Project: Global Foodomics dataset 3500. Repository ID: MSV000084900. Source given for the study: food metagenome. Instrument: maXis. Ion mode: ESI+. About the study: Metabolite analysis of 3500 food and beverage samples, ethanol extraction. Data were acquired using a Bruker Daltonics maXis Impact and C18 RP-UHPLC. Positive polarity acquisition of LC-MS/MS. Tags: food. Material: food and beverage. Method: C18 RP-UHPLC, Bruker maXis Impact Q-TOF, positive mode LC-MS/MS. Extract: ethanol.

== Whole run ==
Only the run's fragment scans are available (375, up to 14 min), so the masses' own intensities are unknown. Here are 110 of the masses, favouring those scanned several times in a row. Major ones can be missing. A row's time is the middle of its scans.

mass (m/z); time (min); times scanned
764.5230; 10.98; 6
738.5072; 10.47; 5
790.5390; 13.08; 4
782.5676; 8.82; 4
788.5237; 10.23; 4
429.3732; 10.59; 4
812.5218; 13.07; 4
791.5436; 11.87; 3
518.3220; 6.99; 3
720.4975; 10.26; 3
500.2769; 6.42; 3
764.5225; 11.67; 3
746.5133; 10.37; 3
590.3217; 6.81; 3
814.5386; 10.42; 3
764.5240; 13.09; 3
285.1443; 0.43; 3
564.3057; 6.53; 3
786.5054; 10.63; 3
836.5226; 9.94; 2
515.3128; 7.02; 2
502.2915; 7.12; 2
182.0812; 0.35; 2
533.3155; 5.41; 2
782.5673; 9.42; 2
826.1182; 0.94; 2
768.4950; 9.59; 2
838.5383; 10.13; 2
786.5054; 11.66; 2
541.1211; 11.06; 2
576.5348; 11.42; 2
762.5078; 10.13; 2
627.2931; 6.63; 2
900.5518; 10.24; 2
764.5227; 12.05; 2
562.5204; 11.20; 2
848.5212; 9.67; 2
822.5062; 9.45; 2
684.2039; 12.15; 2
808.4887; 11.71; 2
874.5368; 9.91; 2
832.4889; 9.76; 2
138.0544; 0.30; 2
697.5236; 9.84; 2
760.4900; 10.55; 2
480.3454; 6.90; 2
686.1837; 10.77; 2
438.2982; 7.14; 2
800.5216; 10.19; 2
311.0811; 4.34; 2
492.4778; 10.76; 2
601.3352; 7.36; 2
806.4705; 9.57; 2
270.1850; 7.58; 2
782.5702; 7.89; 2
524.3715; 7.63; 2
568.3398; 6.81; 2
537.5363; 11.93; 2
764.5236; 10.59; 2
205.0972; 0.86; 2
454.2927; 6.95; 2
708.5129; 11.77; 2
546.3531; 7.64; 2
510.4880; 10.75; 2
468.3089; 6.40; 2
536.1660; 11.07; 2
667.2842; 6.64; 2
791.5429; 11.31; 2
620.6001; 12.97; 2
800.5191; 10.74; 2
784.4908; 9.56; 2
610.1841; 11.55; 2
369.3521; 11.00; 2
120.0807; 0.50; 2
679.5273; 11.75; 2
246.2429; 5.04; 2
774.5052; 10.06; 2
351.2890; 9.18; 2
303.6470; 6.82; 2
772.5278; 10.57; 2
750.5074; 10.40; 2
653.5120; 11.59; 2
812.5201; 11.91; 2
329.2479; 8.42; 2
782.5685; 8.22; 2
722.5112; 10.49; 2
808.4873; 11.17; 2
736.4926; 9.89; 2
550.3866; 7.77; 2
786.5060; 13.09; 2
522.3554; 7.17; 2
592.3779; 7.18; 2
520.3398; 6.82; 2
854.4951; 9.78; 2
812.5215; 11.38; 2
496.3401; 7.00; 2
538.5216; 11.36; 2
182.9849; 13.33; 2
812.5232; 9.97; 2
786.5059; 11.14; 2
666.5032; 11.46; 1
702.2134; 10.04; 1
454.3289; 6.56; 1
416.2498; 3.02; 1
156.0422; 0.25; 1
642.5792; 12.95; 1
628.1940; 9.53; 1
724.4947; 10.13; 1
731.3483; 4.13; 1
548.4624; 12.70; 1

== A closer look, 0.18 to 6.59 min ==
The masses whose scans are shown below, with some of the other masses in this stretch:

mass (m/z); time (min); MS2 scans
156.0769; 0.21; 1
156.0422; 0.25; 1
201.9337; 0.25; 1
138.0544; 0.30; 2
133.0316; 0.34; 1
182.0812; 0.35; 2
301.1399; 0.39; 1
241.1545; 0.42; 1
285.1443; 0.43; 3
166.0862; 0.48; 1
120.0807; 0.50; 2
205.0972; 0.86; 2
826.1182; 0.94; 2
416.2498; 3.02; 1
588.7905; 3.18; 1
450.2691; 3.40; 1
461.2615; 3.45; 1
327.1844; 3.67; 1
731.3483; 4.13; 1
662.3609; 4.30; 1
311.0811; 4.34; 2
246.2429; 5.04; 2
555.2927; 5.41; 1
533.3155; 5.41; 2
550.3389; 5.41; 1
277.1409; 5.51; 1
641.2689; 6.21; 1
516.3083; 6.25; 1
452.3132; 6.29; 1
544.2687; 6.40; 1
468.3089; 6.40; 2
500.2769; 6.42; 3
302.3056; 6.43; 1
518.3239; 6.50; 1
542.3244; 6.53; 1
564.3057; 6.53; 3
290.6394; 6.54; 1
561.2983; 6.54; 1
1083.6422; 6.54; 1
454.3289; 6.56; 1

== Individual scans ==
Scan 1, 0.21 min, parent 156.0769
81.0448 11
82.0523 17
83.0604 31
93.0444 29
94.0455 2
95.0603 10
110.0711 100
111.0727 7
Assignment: Level 2: histidine | C6H9N3O2 | [M+H]+ | NC(Cc1c[nH]cn1)C(=O)O. Compound class: Organic acids and derivatives / Carboxylic acids and derivatives.
Assigned peaks: 81.0448 = C4H5N2+ from *Cc1c[nH]cn1 | 83.0604 = C4H7N2+ from *Cc1c[nH]cn1 | 93.0444 = C5H5N2+ | 95.0603 = C5H7N2+ | 110.0711 = C5H8N3+ histidine immonium

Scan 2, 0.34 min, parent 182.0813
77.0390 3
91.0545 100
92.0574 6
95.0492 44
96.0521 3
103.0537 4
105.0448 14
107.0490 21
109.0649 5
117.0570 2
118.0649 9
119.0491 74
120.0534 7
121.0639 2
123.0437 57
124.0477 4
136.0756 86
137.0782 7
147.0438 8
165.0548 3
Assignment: Level 2: Tyrosine | C9H11NO3 | [M+H]+ | NC(Cc1ccc(O)cc1)C(=O)O. Compound class: Organic acids and derivatives > Carboxylic acids and derivatives.
Assigned peaks: 77.0390 = C6H5+ phenyl | 91.0545 = C7H7+ benzyl/tropylium | 95.0492 = C6H7O+ from *c1ccc(O)cc1 | 103.0537 = C8H7+ | 107.0490 = C7H7O+ hydroxybenzyl | 109.0649 = C7H9O+ from *Cc1ccc(O)cc1 | 118.0649 = C8H8N+ | 119.0491 = C8H7O+ | 121.0639 = C8H9O+ | 123.0437 = C7H7O2+ | 136.0756 = C8H10NO+ tyrosine immonium | 147.0438 = C9H7O2+ | 165.0548 = C9H9O3+

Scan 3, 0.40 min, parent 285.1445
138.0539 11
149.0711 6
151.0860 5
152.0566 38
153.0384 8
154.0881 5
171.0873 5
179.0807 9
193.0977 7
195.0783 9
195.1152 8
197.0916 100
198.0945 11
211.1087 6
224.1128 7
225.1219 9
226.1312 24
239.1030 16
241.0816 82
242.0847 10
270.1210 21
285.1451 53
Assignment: [M+H]+ of C13H20N2O5, probably Palythene, CC=CNC1=C(OC)C(=NCC(=O)O)CC(O)(CO)C1. Likely class: Carboxylic acids and derivatives.
Possible structures for C13H20N2O5 [M+H]+ (probability): Palythene, CC=CNC1=C(OC)C(=NCC(=O)O)CC(O)(CO)C1 (0.87) | not listed (0.13)
Assigned peaks: 138.0539 = C7H8NO2+ | 149.0711 = C8H9N2O+ | 151.0860 = C8H11N2O+ | 179.0807 = C9H11N2O2+ | 193.0977 = C10H13N2O2+ | 197.0916 = C9H13N2O3+ | 226.1312 = C11H18N2O3+• | 239.1030 = C11H15N2O4+ | 241.0816 = C10H13N2O5+ | 270.1210 = C12H18N2O5+• | 285.1451 = C13H21N2O5+ (precursor)

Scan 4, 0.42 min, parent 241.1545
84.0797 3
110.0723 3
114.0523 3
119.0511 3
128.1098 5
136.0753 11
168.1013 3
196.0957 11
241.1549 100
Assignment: The ion is C12H21N2O3+. Likely class: Carboxylic acids and derivatives.
Assigned peaks: 136.0753 = C8H10NO+ | 168.1013 = C9H14NO2+ | 196.0957 = C10H14NO3+ | 241.1549 = C12H21N2O3+ (precursor)

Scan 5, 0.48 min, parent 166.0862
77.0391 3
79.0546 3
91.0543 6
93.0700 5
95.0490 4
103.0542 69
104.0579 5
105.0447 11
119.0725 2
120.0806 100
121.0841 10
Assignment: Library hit: Phenylalanine; C9H11NO2; [M+H]+; NC(Cc1ccccc1)C(=O)O. No standard was run, so an isomer is possible. Belongs to Organic acids and derivatives / Carboxylic acids and derivatives.
Assigned peaks: 79.0546 = C6H7+ from *c1ccccc1 | 91.0543 = C7H7+ benzyl/tropylium | 93.0700 = C7H9+ from *Cc1ccccc1 | 95.0490 = C6H7O+ | 103.0542 = C8H7+ | 120.0806 = C8H10N+ phenylalanine immonium

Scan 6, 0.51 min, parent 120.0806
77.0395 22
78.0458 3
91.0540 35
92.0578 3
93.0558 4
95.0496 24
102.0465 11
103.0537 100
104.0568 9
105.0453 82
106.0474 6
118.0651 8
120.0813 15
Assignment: The ion is C8H10N+. Possibly formed in the source.
Assigned peaks: 77.0395 = C6H5+ | 91.0540 = C7H7+ | 102.0465 = C8H6+• | 103.0537 = C8H7+ | 120.0813 = C8H10N+ (precursor)

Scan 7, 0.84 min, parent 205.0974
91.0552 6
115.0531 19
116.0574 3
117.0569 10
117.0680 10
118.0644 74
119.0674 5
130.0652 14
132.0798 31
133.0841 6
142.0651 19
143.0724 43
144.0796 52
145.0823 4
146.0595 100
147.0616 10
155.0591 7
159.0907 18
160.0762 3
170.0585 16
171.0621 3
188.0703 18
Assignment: The ion is C11H13N2O2+. A better scan would help confirm this.
Possible structures for C11H12N2O2 [M+H]+ (probability): Tryptophan, NC(Cc1c[nH]c2ccccc12)C(=O)O (0.19) | not listed (0.81)
Assigned peaks: 117.0569 = C8H7N+• | 118.0644 = C8H8N+ | 130.0652 = C9H8N+ | 132.0798 = C9H10N+ | 142.0651 = C10H8N+ | 143.0724 = C10H9N+• | 146.0595 = C9H8NO+ | 159.0907 = C10H11N2+ | 188.0703 = C11H10NO2+

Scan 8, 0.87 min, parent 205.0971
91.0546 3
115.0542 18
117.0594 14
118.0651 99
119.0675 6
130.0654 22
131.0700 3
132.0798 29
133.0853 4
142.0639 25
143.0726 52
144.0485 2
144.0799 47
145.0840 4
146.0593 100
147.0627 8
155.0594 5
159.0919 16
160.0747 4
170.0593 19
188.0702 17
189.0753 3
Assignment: [M+H]+ of Tryptophan (C11H12N2O2); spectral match. NC(Cc1c[nH]c2ccccc12)C(=O)O. Belongs to Organoheterocyclic compounds > Indoles and derivatives.
Assigned peaks: 91.0546 = C7H7+ | 115.0542 = C9H7+ | 118.0651 = C8H8N+ from *c1c[nH]c2ccccc12 | 130.0654 = C9H8N+ indolylmethyl (quinolinium) | 132.0798 = C9H10N+ from *Cc1c[nH]c2ccccc12 | 143.0726 = C10H9N+• | 144.0799 = C10H10N+ | 146.0593 = C9H8NO+ | 159.0919 = C10H11N2+ tryptophan immonium | 170.0593 = C11H8NO+ | 188.0702 = C11H10NO2+

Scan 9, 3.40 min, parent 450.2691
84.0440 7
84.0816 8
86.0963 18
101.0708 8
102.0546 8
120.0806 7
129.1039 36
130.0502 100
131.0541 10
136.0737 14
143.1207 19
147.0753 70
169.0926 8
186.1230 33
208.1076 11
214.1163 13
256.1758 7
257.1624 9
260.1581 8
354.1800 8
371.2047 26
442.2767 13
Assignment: Fragments with one fitting formula: 130.0502 C5H8NO3+, 120.0806 C8H10N+, 102.0546 C4H8NO2+, 101.0708 C4H9N2O+, 86.0963 C5H12N+, 84.0440 C4H6NO+. Possible markers: 86.0963 (leucine or isoleucine immonium).

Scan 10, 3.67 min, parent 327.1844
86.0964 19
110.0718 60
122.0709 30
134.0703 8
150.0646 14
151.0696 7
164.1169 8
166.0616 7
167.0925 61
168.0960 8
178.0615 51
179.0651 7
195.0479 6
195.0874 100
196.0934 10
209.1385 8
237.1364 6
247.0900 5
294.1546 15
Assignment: Fragments with one fitting formula: 167.0925 C7H11N4O+, 122.0709 C6H8N3+, 86.0964 C5H12N+. Possible markers: 86.0964 (leucine or isoleucine immonium).

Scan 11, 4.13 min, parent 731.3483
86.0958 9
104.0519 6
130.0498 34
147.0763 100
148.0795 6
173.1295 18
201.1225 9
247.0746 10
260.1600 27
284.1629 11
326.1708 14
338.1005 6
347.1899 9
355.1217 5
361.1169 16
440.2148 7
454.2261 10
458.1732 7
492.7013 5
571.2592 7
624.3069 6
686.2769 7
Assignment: Fragments with one fitting formula: 147.0763 C5H11N2O3+, 130.0498 C5H8NO3+, 86.0958 C5H12N+.

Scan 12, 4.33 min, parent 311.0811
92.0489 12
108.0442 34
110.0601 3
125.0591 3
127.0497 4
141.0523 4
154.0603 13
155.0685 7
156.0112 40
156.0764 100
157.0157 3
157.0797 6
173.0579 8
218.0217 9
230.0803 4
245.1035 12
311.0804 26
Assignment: [M+H]+ of C12H14N4O4S, probably Sulfadimethoxine, COc1cc(NS(=O)(=O)c2ccc(N)cc2)nc(OC)n1. Likely class: Benzene and substituted derivatives.
Possible structures for C12H14N4O4S [M+H]+ (probability): Sulfadimethoxine, COc1cc(NS(=O)(=O)c2ccc(N)cc2)nc(OC)n1 (0.79) | sulphamoprine, COc1cc(OC)nc(NS(=O)(=O)c2ccc(N)cc2)n1 (0.09) | Sulfadoxine, COc1ncnc(NS(=O)(=O)c2ccc(N)cc2)c1OC (0.05) | not listed (0.07)
Assigned peaks: 92.0489 = C6H6N+ from *c1ccc(N)cc1 | 108.0442 = C6H6NO+ | 127.0497 = C5H7N2O2+ | 154.0603 = C6H8N3O2+ from *Nc1cc(OC)nc(OC)n1 | 156.0112 = C6H6NO2S+ from *S(=O)(=O)c1ccc(N)cc1 | 156.0764 = C6H10N3O2+ from *Nc1cc(OC)nc(OC)n1 | 245.1035 = C12H13N4O2+ | 311.0804 = C12H15N4O4S+ (precursor)

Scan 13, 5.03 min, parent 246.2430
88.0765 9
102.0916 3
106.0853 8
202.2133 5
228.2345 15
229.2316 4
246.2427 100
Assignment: The ion is C14H32NO2+. A better scan would help confirm this.

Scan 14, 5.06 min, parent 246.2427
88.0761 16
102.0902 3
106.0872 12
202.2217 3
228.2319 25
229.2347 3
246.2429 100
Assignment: The ion is C14H32NO2+. Likely class: Fatty Acyls.
Assigned peaks: 228.2319 = C14H30NO+ | 246.2429 = C14H32NO2+ (precursor)

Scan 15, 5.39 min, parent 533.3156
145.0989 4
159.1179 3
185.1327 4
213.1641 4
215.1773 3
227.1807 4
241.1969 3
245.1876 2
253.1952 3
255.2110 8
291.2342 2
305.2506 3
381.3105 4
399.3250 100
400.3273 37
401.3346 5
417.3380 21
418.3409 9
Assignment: The ion is C27H49O8S+. Much of the strong signal is not assigned to this ion.

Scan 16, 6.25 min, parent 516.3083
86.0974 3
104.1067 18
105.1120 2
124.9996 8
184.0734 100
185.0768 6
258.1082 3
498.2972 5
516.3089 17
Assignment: [M+H]+ of LPC 18:4, C26H46NO7P (rule-based lipid annotation).
Assigned peaks: 104.1067 = C5H14NO+ | 124.9996 = C2H6O4P+ | 498.2972 = C26H45NO6P+ | 516.3089 = C26H47NO7P+ (precursor)

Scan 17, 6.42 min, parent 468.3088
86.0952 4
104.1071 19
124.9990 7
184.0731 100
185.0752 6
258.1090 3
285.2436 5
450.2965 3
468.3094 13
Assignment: Level 3: LPC 14:0 | C22H46NO7P | [M+H]+.
Assigned peaks: 104.1071 = C5H14NO+ | 124.9990 = C2H6O4P+ | 468.3094 = C22H47NO7P+ (precursor)

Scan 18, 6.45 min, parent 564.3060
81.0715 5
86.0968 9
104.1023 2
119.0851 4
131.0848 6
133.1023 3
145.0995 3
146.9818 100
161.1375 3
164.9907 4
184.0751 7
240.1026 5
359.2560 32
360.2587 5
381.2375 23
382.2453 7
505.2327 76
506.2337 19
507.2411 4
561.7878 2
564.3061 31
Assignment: Likely the lipid LPC 20:5 (C28H48NO7P, [M+Na]+).
Assigned peaks: 86.0968 = C5H12N+ | 131.0848 = C10H11+ | 146.9818 = C2H5NaO4P+ | 240.1026 = C15H14NO2+ | 359.2560 = C21H36NaO3+ | 505.2327 = C25H39NaO7P+ | 564.3061 = C28H48NNaO7P+ (precursor)

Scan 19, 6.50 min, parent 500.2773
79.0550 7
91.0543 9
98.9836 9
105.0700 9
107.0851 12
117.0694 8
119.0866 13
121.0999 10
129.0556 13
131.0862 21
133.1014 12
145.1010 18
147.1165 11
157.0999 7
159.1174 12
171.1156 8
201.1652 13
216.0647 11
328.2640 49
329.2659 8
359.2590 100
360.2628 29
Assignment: lysophosphatidylethanolamine; LPE 20:5; C25H42NO7P; [M+H]+.
Assigned peaks: 79.0550 = C6H7+ | 91.0543 = C7H7+ | 98.9836 = H4O4P+ | 105.0700 = C8H9+ | 107.0851 = C8H11+ | 117.0694 = C9H9+ | 131.0862 = C10H11+ | 133.1014 = C10H13+ | 145.1010 = C11H13+ | 147.1165 = C11H15+ | 159.1174 = C12H15+ | 216.0647 = C12H10NO3+ | 328.2640 = C22H34NO+ | 359.2590 = C23H35O3+

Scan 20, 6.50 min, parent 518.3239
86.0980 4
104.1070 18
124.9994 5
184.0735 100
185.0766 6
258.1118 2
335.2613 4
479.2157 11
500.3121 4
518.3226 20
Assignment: Fragments are those of a lysophosphatidylcholine. Mass fits LPC 18:3, C26H48NO7P, as [M+H]+. Double-bond position and branching are not determined.
Assigned peaks: 104.1070 = C5H14NO+ | 124.9994 = C2H6O4P+ | 518.3226 = C26H49NO7P+ (precursor)

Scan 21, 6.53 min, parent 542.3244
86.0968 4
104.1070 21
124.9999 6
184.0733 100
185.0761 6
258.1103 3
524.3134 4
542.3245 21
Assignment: Comes out with scan 18, and the two masses fit one molecule, C28H48NO7P, as [M+Na]+ there and [M+H]+ here. LPC 20:5, C28H48NO7P, [M+H]+; lysophosphatidylcholine by its class-specific fragments.
Assigned peaks: 104.1070 = C5H14NO+ | 124.9999 = C2H6O4P+ | 542.3245 = C28H49NO7P+ (precursor)

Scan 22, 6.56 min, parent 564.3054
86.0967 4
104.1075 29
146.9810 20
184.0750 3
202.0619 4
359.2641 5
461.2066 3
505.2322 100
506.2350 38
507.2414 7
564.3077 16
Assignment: Likely the lipid LPC 20:5 (C28H48NO7P, [M+Na]+).
Assigned peaks: 86.0967 = C5H12N+ | 104.1075 = C5H14NO+ | 146.9810 = C2H5NaO4P+ | 505.2322 = C25H39NaO7P+ | 564.3077 = C28H48NNaO7P+ (precursor)

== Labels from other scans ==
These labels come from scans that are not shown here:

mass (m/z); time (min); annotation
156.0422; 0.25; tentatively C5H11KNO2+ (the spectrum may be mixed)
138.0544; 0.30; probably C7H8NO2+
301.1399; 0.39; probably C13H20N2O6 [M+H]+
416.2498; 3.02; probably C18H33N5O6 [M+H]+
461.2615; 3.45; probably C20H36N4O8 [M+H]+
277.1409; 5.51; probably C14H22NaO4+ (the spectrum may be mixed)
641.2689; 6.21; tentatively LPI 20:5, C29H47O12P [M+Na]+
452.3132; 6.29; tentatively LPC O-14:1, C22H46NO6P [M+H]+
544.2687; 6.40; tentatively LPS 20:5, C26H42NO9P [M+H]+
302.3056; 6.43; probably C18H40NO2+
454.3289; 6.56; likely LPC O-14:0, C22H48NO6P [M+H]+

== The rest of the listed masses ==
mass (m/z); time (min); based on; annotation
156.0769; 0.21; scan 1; putatively histidine, C6H9N3O2 [M+H]+
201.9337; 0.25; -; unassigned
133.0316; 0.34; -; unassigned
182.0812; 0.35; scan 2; putatively Tyrosine, C9H11NO3 [M+H]+
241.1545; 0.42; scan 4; C12H21N2O3+
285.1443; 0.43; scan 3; likely Palythene, C13H20N2O5 [M+H]+
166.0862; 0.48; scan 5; putatively Phenylalanine, C9H11NO2 [M+H]+
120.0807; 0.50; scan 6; C8H10N+
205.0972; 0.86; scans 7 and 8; putatively Tryptophan, C11H12N2O2 [M+H]+
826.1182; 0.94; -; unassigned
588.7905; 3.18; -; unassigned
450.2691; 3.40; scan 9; unassigned
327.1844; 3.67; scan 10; unassigned
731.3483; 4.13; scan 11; unassigned
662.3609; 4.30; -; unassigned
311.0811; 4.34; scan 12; likely Sulfadimethoxine, C12H14N4O4S [M+H]+, often an added standard
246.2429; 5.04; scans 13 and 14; probably C14H32NO2+
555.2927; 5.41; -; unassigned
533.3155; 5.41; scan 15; probably C27H49O8S+ (the spectrum may be mixed)
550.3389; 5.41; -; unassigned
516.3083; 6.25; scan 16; LPC 18:4, C26H46NO7P [M+H]+
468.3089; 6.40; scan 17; LPC 14:0, C22H46NO7P [M+H]+
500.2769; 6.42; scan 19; LPE 20:5, C25H42NO7P [M+H]+
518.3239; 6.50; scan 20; LPC 18:3, C26H48NO7P [M+H]+
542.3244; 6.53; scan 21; LPC 20:5, C28H48NO7P [M+H]+
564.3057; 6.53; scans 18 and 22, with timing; probably [M+Na]+ of the molecule that gives 542.3244 (LPC 20:5)
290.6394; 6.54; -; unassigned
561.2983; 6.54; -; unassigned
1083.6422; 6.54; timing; probably [2M+H]+ of the molecule that gives 542.3244 (LPC 20:5)

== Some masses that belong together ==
- At 6.53 min, 3 masses probably come from one molecule, LPC 20:5 (C28H48NO7P): 542.3244 [M+H]+, 564.3057 [M+Na]+ and 1083.6422 [2M+H]+.